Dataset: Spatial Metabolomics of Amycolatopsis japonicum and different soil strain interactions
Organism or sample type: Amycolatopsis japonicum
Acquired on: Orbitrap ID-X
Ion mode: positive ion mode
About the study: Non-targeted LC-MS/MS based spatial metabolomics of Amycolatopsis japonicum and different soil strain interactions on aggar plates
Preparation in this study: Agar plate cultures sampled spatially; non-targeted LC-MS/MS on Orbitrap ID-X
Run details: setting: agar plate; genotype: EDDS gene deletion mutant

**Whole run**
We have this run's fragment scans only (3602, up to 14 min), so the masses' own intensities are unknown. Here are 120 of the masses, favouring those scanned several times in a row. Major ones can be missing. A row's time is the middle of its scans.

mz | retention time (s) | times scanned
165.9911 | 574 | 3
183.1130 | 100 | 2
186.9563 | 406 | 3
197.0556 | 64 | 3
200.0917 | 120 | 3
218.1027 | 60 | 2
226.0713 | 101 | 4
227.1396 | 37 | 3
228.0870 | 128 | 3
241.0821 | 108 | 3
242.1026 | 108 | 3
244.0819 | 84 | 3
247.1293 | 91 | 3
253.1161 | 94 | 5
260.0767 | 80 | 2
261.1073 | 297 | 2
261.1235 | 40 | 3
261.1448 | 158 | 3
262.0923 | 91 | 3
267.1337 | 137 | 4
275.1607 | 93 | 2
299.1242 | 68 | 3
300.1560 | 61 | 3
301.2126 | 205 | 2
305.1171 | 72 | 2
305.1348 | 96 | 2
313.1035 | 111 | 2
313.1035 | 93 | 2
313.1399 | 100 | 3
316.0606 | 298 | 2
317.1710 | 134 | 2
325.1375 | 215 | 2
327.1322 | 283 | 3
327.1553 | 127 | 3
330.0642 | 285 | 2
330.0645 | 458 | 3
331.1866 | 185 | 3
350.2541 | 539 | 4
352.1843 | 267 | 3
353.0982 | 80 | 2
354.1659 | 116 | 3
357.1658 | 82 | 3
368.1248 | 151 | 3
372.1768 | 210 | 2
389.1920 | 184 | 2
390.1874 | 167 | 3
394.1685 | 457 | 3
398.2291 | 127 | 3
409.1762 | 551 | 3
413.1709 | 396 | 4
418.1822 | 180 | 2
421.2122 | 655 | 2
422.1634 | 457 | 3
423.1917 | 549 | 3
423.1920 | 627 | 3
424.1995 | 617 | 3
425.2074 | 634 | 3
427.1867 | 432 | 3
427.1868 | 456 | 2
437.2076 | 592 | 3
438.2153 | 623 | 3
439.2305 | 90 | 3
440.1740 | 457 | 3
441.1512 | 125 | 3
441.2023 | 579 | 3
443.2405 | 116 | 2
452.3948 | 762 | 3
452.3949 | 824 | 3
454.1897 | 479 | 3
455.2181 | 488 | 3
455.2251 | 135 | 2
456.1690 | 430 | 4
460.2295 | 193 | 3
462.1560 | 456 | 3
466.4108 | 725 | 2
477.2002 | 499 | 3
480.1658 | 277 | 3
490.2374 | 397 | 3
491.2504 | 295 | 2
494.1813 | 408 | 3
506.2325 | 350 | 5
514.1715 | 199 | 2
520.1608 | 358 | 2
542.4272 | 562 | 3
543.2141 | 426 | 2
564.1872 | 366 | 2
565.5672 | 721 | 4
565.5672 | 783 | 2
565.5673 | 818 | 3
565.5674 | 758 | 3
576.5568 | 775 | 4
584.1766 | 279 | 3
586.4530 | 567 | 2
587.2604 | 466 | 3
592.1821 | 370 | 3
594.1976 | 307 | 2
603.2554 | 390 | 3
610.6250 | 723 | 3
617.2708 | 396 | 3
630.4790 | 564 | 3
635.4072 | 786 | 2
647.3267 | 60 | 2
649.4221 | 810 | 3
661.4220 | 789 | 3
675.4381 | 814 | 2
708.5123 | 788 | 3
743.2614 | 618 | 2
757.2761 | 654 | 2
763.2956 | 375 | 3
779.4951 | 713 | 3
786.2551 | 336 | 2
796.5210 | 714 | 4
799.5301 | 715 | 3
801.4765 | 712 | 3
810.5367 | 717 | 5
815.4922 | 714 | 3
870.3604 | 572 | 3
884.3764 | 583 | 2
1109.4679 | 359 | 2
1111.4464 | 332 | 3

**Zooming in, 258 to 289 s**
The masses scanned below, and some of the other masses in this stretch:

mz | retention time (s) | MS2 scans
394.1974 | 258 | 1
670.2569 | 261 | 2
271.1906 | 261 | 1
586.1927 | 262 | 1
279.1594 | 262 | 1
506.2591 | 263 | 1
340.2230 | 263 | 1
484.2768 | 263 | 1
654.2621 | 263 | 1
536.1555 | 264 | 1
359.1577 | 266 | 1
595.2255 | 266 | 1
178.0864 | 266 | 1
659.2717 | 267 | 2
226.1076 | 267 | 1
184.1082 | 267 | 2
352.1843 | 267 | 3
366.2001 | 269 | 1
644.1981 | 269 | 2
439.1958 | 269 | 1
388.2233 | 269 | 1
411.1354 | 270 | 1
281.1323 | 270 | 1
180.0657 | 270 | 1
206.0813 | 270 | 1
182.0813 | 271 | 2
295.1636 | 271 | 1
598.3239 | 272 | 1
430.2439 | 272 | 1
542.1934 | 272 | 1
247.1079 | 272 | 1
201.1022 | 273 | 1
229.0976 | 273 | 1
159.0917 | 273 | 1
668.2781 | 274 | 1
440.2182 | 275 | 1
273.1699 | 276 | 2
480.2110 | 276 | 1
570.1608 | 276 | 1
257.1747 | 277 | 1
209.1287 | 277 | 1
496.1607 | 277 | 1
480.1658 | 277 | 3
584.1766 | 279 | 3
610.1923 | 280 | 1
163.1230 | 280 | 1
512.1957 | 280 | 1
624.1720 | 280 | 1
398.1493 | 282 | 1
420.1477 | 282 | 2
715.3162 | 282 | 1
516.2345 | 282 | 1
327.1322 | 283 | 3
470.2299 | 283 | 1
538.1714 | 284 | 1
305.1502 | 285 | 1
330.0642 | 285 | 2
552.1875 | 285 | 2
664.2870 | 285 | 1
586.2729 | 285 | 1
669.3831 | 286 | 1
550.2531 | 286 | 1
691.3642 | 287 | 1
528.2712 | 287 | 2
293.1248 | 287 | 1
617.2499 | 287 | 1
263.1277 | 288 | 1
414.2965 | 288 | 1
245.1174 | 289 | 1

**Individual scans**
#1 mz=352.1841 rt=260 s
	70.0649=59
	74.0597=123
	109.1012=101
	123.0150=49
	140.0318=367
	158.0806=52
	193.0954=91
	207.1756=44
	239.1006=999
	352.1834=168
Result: Tentative composition C15H27N3NaO5+. A better scan would help confirm this.
Peaks:
  m/z 352.1834 C15H27N3NaO5+ precursor
  m/z 239.1006 C9H16N2NaO4+
  m/z 193.0954 C8H14N2NaO2+
  m/z 158.0806 C7H12NO3+
  m/z 140.0318 C4H7NNaO3+
  m/z 109.1012 C8H13+
  m/z 74.0597 C3H8NO+
  m/z 70.0649 C4H8N+

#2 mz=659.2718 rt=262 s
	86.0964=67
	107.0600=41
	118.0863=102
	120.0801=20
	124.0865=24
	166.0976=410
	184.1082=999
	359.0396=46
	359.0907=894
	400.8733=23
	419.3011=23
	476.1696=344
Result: Small ions: 166.0976 C8H12N3O+, 118.0863 C5H12NO2+, 86.0964 C5H12N+. Formula candidates: C35H39N4O9+ 0.32.

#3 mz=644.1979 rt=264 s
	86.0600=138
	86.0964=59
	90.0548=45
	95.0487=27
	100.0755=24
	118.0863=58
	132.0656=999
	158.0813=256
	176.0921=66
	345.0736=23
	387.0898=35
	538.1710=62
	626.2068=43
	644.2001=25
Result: Small ions: 158.0813 C7H12NO3+, 132.0656 C5H10NO3+, 118.0863 C5H12NO2+, 86.0964 C5H12N+, 86.0600 C4H8NO+.

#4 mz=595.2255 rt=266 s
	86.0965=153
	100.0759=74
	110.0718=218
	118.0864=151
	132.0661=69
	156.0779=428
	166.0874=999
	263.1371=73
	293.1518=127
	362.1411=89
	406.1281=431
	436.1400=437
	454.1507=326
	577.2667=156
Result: Small ions: 118.0864 C5H12NO2+, 100.0759 C5H10NO+, 86.0965 C5H12N+. Often a marker: 86.0965 (leucine or isoleucine immonium); isomers are possible.

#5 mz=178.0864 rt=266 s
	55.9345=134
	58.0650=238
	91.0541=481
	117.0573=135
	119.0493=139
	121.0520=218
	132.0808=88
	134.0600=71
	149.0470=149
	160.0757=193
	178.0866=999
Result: Composition C10H12NO2+; not identified further.
Peaks:
  m/z 178.0866 C10H12NO2+ precursor
  m/z 160.0757 C10H10NO+
  m/z 149.0470 C8H7NO2+•
  m/z 134.0600 C8H8NO+
  m/z 132.0808 C9H10N+
  m/z 121.0520 C7H7NO+•
  m/z 119.0493 C8H7O+
  m/z 117.0573 C8H7N+•
  m/z 91.0541 C7H7+
  m/z 58.0650 C3H8N+

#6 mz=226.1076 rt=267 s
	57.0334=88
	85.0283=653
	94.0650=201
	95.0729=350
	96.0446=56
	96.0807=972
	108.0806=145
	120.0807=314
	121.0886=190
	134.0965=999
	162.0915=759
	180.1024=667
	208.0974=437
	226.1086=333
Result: Tentatively 2-(2,5-dimethylpyrrol-1-yl)pentanedioic acid, Cc1ccc(C)n1C(CCC(=O)O)C(=O)O or a related isomer (C11H15NO4, [M+H]+). Class: Carboxylic acids and derivatives.
Ranked candidates for C11H15NO4 [M+H]+:
  2-(2,5-dimethylpyrrol-1-yl)pentanedioic acid, Cc1ccc(C)n1C(CCC(=O)O)C(=O)O: 0.30
  other: 0.70
Peaks:
  m/z 226.1086 C11H16NO4+ precursor
  m/z 208.0974 C11H14NO3+
  m/z 180.1024 C10H14NO2+
  m/z 162.0915 C10H12NO+
  m/z 134.0965 C9H12N+
  m/z 121.0886 C8H11N+•
  m/z 120.0807 C8H10N+
  m/z 108.0806 C7H10N+
  m/z 96.0807 C6H10N+
  m/z 96.0446 C5H6NO+
  m/z 94.0650 C6H8N+
  m/z 85.0283 C4H5O2+
  m/z 57.0334 C3H5O+

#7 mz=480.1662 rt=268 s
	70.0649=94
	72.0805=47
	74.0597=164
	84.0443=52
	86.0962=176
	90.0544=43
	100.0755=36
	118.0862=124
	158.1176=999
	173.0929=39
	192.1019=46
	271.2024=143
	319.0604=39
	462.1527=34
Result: Likely formula C26H25NO8 ([M+H]+, ion C26H26NO8+). Class: Angucyclines. A better scan would help confirm this.
Peaks:
  m/z 192.1019 C11H14NO2+
  m/z 158.1176 C8H16NO2+
  m/z 118.0862 C5H12NO2+
  m/z 90.0544 C3H8NO2+
  m/z 86.0962 C5H12N+
  m/z 84.0443 C4H6NO+
  m/z 74.0597 C3H8NO+
  m/z 72.0805 C4H10N+
  m/z 70.0649 C4H8N+

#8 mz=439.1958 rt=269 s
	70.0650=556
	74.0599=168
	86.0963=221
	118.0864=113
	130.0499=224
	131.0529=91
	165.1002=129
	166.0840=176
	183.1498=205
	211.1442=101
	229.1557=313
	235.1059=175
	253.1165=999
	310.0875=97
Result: Likely formula C21H28N4O5 ([M+Na]+, ion C21H28N4NaO5+). This ion alone may not settle the call.
Peaks:
  m/z 253.1165 C10H18N2NaO4+
  m/z 235.1059 C10H16N2NaO3+
  m/z 229.1557 C14H22NaO+
  m/z 211.1442 C11H19N2O2+
  m/z 183.1498 C10H19N2O+
  m/z 166.0840 C7H13NNaO2+
  m/z 165.1002 C7H14N2NaO+
  m/z 130.0499 C5H8NO3+
  m/z 118.0864 C5H12NO2+
  m/z 86.0963 C5H12N+
  m/z 74.0599 C3H8NO+
  m/z 70.0650 C4H8N+

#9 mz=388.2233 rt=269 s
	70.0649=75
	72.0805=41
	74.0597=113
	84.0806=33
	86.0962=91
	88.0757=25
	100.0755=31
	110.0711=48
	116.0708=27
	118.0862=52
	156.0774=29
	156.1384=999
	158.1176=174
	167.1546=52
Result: Likely formula C21H29N3O4 ([M+H]+, ion C21H30N3O4+).
Peaks:
  m/z 167.1546 C10H19N2+
  m/z 158.1176 C8H16NO2+
  m/z 156.1384 C9H18NO+
  m/z 118.0862 C5H12NO2+
  m/z 110.0711 C5H8N3+
  m/z 86.0962 C5H12N+
  m/z 74.0597 C3H8NO+
  m/z 72.0805 C4H10N+
  m/z 70.0649 C4H8N+

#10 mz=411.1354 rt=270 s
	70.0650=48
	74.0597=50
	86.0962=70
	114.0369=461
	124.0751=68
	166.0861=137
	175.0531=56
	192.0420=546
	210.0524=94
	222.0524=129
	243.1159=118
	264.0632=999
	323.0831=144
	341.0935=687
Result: Small ions: 86.0962 C5H12N+, 74.0597 C3H8NO+.

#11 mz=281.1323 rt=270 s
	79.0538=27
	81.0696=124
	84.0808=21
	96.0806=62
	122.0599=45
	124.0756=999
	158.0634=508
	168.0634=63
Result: Tentative composition C14H21N2O2S+.
Peaks:
  m/z 158.0634 C7H12NOS+
  m/z 124.0756 C7H10NO+
  m/z 122.0599 C7H8NO+
  m/z 96.0806 C6H10N+
  m/z 81.0696 C6H9+

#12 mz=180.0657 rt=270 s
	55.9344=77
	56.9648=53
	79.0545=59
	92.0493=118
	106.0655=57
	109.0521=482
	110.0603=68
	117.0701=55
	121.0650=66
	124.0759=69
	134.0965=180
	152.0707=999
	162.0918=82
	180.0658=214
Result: Likely formula C9H9NO3 ([M+H]+, ion C9H10NO3+).
Ranked candidates for C9H9NO3 [M+H]+:
  5-acetyl-4-methylpyridine-2-carboxylic acid, CC(=O)c1cnc(C(=O)O)cc1C: 0.11
  other: 0.89
Peaks:
  m/z 180.0658 C9H10NO3+ precursor
  m/z 152.0707 C8H10NO2+
  m/z 124.0759 C7H10NO+
  m/z 121.0650 C8H9O+
  m/z 110.0603 C6H8NO+
  m/z 109.0521 C6H7NO+•
  m/z 106.0655 C7H8N+
  m/z 92.0493 C6H6N+
  m/z 79.0545 C6H7+

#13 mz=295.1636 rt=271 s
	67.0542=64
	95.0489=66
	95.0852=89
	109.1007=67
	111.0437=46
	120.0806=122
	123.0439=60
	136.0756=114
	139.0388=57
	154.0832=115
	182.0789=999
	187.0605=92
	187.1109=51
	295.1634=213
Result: Likely formula C13H24N2O4 ([M+Na]+, ion C13H24N2NaO4+). Class: Carboxylic acids and derivatives. A better scan would help confirm this.
Peaks:
  m/z 295.1634 C13H24N2NaO4+ precursor
  m/z 182.0789 C7H13NNaO3+
  m/z 154.0832 C6H13NNaO2+
  m/z 139.0388 C7H7O3+
  m/z 136.0756 C8H10NO+
  m/z 123.0439 C7H7O2+
  m/z 120.0806 C8H10N+
  m/z 111.0437 C6H7O2+
  m/z 109.1007 C8H13+
  m/z 95.0852 C7H11+
  m/z 95.0489 C6H7O+
  m/z 67.0542 C5H7+

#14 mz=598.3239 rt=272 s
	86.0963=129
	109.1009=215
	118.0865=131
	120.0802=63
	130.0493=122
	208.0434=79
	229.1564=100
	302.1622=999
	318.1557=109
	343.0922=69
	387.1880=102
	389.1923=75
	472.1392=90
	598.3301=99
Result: Small ions: 130.0493 C5H8NO3+, 120.0802 C8H10N+, 118.0865 C5H12NO2+, 109.1009 C8H13+, 86.0963 C5H12N+.

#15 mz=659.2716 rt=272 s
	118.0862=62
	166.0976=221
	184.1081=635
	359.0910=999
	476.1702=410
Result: Small ions: 166.0976 C8H12N3O+, 118.0862 C5H12NO2+. Formula candidates: C35H39N4O9+ 0.24.

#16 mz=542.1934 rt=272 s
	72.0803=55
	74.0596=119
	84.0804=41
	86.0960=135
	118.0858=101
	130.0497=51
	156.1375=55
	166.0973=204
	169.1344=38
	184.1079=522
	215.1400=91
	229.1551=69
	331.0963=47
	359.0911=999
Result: Small ions: 166.0973 C8H12N3O+, 130.0497 C5H8NO3+, 118.0858 C5H12NO2+, 86.0960 C5H12N+, 74.0596 C3H8NO+, 72.0803 C4H10N+.

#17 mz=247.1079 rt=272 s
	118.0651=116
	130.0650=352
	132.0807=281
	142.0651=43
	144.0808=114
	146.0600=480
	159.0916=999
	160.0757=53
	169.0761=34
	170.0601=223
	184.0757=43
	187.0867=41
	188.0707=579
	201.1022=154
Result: [M+H]+ of N-Acetyltryptophan (C13H14N2O3); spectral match. OC(C)=NC(Cc1c[nH]c2ccccc12)C(=O)O. (Carboxylic acids and derivatives).
Peaks:
  m/z 201.1022 C12H13N2O+
  m/z 188.0707 C11H10NO2+ from *C(Cc1c[nH]c2ccccc12)C(=O)O
  m/z 187.0867 C11H11N2O+
  m/z 184.0757 C12H10NO+
  m/z 170.0601 C11H8NO+
  m/z 169.0761 C11H9N2+
  m/z 160.0757 C10H10NO+
  m/z 159.0916 C10H11N2+ tryptophan immonium
  m/z 146.0600 C9H8NO+
  m/z 144.0808 C10H10N+
  m/z 142.0651 C10H8N+
  m/z 132.0807 C9H10N+ from *Cc1c[nH]c2ccccc12
  m/z 130.0650 C9H8N+ indolylmethyl (quinolinium)
  m/z 118.0651 C8H8N+ from *c1c[nH]c2ccccc12

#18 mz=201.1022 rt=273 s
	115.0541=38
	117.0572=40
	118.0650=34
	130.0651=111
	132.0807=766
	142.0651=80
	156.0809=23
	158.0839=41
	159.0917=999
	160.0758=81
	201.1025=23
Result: Composition C12H13N2O+; not identified further.
Peaks:
  m/z 201.1025 C12H13N2O+ precursor
  m/z 160.0758 C10H10NO+
  m/z 159.0917 C10H11N2+
  m/z 142.0651 C10H8N+
  m/z 132.0807 C9H10N+
  m/z 130.0651 C9H8N+

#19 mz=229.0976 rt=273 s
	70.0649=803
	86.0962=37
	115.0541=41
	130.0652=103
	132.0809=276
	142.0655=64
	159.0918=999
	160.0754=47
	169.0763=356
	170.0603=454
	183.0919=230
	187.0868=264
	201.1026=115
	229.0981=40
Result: Elutes with scan 17, and together they fit one molecule, C13H14N2O3, as [M+H]+ there and [M+H-H2O]+ here. So this ion is probably C13H13N2O2+.
Peaks:
  m/z 229.0981 C13H13N2O2+ precursor
  m/z 201.1026 C12H13N2O+
  m/z 187.0868 C11H11N2O+
  m/z 183.0919 C12H11N2+
  m/z 170.0603 C11H8NO+
  m/z 169.0763 C11H9N2+
  m/z 160.0754 C10H10NO+
  m/z 159.0918 C10H11N2+
  m/z 142.0655 C10H8N+
  m/z 132.0809 C9H10N+
  m/z 130.0652 C9H8N+
  m/z 115.0541 C9H7+
  m/z 70.0649 C4H8N+

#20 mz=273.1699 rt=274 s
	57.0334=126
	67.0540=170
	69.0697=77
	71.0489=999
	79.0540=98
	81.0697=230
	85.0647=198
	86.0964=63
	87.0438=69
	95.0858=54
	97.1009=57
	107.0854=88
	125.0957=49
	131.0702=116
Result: Likely formula C14H24O5 ([M+H]+, ion C14H25O5+).
Ranked candidates for C14H24O5 [M+H]+:
  CC(=O)C=CCCC(C)OC1OC(C)C(O)CC1O: 0.50
  CC12CC(O)C(C3OCCCC3O)OC1CCCO2: 0.04
  other: 0.46
Peaks:
  m/z 131.0702 C6H11O3+
  m/z 125.0957 C8H13O+
  m/z 107.0854 C8H11+
  m/z 97.1009 C7H13+
  m/z 95.0858 C7H11+
  m/z 87.0438 C4H7O2+
  m/z 85.0647 C5H9O+
  m/z 81.0697 C6H9+
  m/z 79.0540 C6H7+
  m/z 71.0489 C4H7O+
  m/z 69.0697 C5H9+
  m/z 67.0540 C5H7+
  m/z 57.0334 C3H5O+

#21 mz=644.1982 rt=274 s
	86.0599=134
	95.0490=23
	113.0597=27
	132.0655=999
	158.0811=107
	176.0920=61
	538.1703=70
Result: Formula candidates: C31H34NO14+ 0.81. If C31H34NO14+: assigned ions: 538.1703 C28H28NO10+, 176.0920 C7H14NO4+, 158.0811 C7H12NO3+.

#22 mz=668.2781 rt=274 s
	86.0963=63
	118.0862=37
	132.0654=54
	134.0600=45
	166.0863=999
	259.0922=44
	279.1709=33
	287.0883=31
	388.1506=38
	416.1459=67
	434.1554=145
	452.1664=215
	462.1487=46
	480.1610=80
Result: Small ions: 166.0863 C9H12NO2+, 132.0654 C5H10NO3+, 86.0963 C5H12N+.

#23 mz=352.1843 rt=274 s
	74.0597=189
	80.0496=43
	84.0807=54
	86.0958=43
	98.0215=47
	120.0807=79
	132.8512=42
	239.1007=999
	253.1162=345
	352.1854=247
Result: Tentative composition C15H27N3NaO5+.
Peaks:
  m/z 352.1854 C15H27N3NaO5+ precursor
  m/z 253.1162 C10H18N2NaO4+
  m/z 239.1007 C9H16N2NaO4+
  m/z 120.0807 C8H10N+
  m/z 98.0215 C2H5NNaO2+
  m/z 86.0958 C5H12N+
  m/z 84.0807 C5H10N+
  m/z 80.0496 C5H6N+
  m/z 74.0597 C3H8NO+

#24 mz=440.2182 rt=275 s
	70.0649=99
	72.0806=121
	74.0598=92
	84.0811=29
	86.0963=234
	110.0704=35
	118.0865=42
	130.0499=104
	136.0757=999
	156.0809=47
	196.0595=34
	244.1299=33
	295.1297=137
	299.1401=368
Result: Tentative composition C24H30N3O5+.
Peaks:
  m/z 295.1297 C14H19N2O5+
  m/z 156.0809 C11H10N+
  m/z 136.0757 C8H10NO+
  m/z 130.0499 C5H8NO3+
  m/z 118.0865 C5H12NO2+
  m/z 86.0963 C5H12N+
  m/z 74.0598 C3H8NO+
  m/z 72.0806 C4H10N+
  m/z 70.0649 C4H8N+

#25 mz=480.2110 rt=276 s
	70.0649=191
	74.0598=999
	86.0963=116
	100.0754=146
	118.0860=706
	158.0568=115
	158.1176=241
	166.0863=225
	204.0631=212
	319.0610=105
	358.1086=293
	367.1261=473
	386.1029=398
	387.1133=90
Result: Small ions: 166.0863 C9H12NO2+, 158.1176 C8H16NO2+, 118.0860 C5H12NO2+, 100.0754 C5H10NO+, 86.0963 C5H12N+, 74.0598 C3H8NO+, 70.0649 C4H8N+. Often a marker: 70.0649 (proline immonium); isomers are possible. Formula candidates: C24H31N3NaO6+ 0.14.

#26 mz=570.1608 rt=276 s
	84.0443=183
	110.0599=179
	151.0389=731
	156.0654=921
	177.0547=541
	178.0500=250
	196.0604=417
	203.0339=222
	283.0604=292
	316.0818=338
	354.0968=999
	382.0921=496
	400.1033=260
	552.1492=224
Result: Composition C28H28NO12+; not identified further.
Peaks:
  m/z 552.1492 C28H26NO11+
  m/z 400.1033 C20H18NO8+
  m/z 382.0921 C20H16NO7+
  m/z 354.0968 C19H16NO6+
  m/z 316.0818 C16H14NO6+
  m/z 283.0604 C16H11O5+
  m/z 203.0339 C11H7O4+
  m/z 196.0604 C9H10NO4+
  m/z 178.0500 C9H8NO3+
  m/z 177.0547 C10H9O3+
  m/z 156.0654 C7H10NO3+
  m/z 151.0389 C8H7O3+
  m/z 110.0599 C6H8NO+
  m/z 84.0443 C4H6NO+

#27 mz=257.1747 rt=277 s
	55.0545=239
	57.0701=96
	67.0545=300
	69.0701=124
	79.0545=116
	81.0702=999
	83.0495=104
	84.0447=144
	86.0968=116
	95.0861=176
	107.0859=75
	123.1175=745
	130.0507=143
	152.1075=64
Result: Small ions: 107.0859 C8H11+, 86.0968 C5H12N+, 83.0495 C5H7O+, 81.0702 C6H9+, 79.0545 C6H7+, 69.0701 C5H9+, 67.0545 C5H7+, 57.0701 C4H9+, 55.0545 C4H7+.

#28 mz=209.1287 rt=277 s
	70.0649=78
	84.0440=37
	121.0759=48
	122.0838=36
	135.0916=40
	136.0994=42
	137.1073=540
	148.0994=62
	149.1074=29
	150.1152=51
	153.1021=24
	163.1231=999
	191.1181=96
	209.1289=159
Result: Composition C11H17N2O2+; not identified further.
Peaks:
  m/z 209.1289 C11H17N2O2+ precursor
  m/z 191.1181 C11H15N2O+
  m/z 163.1231 C10H15N2+
  m/z 137.1073 C8H13N2+
  m/z 121.0759 C7H9N2+
  m/z 70.0649 C4H8N+

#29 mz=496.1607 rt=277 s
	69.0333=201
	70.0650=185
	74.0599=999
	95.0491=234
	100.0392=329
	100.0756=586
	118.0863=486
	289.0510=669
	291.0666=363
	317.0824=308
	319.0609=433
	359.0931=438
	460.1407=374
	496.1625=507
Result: Small ions: 118.0863 C5H12NO2+, 100.0756 C5H10NO+, 100.0392 C4H6NO2+, 95.0491 C6H7O+, 74.0599 C3H8NO+, 70.0650 C4H8N+, 69.0333 C4H5O+. Often a marker: 70.0650 (proline immonium); isomers are possible.

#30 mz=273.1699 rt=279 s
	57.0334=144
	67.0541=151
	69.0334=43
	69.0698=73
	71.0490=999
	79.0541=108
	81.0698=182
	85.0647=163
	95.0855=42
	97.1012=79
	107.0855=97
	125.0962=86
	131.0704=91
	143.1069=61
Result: Likely formula C14H24O5 ([M+H]+, ion C14H25O5+).
Ranked candidates for C14H24O5 [M+H]+:
  CC(=O)C=CCCC(C)OC1OC(C)C(O)CC1O: 0.50
  CC12CC(O)C(C3OCCCC3O)OC1CCCO2: 0.04
  other: 0.46
Peaks:
  m/z 143.1069 C8H15O2+
  m/z 131.0704 C6H11O3+
  m/z 125.0962 C8H13O+
  m/z 107.0855 C8H11+
  m/z 97.1012 C7H13+
  m/z 95.0855 C7H11+
  m/z 85.0647 C5H9O+
  m/z 81.0698 C6H9+
  m/z 79.0541 C6H7+
  m/z 71.0490 C4H7O+
  m/z 69.0698 C5H9+
  m/z 69.0334 C4H5O+
  m/z 67.0541 C5H7+
  m/z 57.0334 C3H5O+

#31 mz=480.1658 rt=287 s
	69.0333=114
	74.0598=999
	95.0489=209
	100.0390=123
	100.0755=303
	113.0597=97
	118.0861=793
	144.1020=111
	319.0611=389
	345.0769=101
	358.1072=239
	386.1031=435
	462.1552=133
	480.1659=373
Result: Composition C26H26NO8+; not identified further. Class: Angucyclines.
Peaks:
  m/z 480.1659 C26H26NO8+ precursor
  m/z 462.1552 C26H24NO7+
  m/z 386.1031 C23H16NO5+
  m/z 358.1072 C22H16NO4+
  m/z 319.0611 C19H11O5+
  m/z 144.1020 C7H14NO2+
  m/z 118.0861 C5H12NO2+
  m/z 113.0597 C6H9O2+
  m/z 100.0755 C5H10NO+
  m/z 100.0390 C4H6NO2+
  m/z 95.0489 C6H7O+
  m/z 74.0598 C3H8NO+
  m/z 69.0333 C4H5O+

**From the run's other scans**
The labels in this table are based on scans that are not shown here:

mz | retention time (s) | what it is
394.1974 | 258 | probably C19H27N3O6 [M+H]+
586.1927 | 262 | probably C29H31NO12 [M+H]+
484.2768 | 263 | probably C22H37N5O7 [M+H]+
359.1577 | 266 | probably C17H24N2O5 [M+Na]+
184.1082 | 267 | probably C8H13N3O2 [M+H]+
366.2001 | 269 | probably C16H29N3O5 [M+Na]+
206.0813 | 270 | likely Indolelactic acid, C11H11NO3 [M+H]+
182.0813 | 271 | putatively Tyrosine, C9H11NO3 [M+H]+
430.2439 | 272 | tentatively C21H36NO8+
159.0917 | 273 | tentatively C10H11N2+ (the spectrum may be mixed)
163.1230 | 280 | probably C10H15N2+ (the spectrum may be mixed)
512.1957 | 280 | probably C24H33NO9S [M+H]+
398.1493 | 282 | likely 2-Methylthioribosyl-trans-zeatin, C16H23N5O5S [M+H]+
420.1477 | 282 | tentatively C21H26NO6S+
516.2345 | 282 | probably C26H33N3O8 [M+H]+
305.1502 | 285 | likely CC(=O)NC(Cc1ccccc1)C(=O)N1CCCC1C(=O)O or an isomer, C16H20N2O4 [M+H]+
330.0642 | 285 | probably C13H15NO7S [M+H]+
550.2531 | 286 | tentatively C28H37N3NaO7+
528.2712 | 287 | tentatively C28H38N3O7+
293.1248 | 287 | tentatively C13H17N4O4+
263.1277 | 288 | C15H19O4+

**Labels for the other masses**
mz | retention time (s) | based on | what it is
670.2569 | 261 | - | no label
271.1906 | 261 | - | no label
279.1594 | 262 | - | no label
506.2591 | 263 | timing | probably [M+Na]+ of the molecule that gives 484.2768 (C22H37N5O7)
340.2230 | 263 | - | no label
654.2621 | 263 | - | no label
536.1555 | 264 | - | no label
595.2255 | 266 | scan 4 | no label
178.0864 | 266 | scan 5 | C10H12NO2+
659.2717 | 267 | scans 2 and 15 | no label
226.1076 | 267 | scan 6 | tentatively 2-(2,5-dimethylpyrrol-1-yl)pentanedioic acid or an isomer, C11H15NO4 [M+H]+
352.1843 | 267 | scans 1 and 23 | tentatively C15H27N3NaO5+
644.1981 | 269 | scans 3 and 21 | no label
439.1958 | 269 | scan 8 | probably C21H28N4O5 [M+Na]+
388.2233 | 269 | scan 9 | probably C21H29N3O4 [M+H]+
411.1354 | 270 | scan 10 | no label
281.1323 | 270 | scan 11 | tentatively C14H21N2O2S+
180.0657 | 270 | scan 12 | probably C9H9NO3 [M+H]+
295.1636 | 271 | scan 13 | probably C13H24N2O4 [M+Na]+
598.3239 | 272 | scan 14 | no label
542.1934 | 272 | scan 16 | no label
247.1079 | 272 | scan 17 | putatively N-Acetyltryptophan, C13H14N2O3 [M+H]+
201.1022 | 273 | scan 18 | C12H13N2O+
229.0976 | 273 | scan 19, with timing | probably [M+H-H2O]+ of the molecule that gives 247.1079 (putatively N-Acetyltryptophan)
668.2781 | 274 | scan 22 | no label
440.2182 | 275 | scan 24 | tentatively C24H30N3O5+
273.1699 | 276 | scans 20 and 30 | probably C14H24O5 [M+H]+
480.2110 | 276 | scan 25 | no label
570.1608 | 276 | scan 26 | C28H28NO12+
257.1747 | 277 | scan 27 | no label
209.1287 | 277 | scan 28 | C11H17N2O2+
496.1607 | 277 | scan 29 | no label
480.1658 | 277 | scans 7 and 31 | probably C26H25NO8 [M+H]+
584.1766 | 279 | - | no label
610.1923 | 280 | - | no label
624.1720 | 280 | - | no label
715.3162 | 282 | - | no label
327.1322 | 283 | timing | probably [M+Na]+ of the molecule that gives 305.1502 (likely CC(=O)NC(Cc1ccccc1)C(=O)N1CCCC1C(=O)O or an isomer)
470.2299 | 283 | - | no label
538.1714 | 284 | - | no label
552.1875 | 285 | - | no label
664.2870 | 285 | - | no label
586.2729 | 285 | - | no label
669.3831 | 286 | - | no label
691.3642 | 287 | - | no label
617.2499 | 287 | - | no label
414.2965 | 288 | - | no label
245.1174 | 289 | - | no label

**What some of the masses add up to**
- At 263 s, 2 masses probably come from one molecule, C22H37N5O7: 484.2768 [M+H]+ and 506.2591 [M+Na]+.
- At 272 s, 2 masses probably come from one molecule, putatively N-Acetyltryptophan (C13H14N2O3): 247.1079 [M+H]+ and 229.0976 [M+H-H2O]+.
- At 285 s, 2 masses probably come from one molecule, likely CC(=O)NC(Cc1ccccc1)C(=O)N1CCCC1C(=O)O or an isomer (C16H20N2O4): 305.1502 [M+H]+ and 327.1322 [M+Na]+.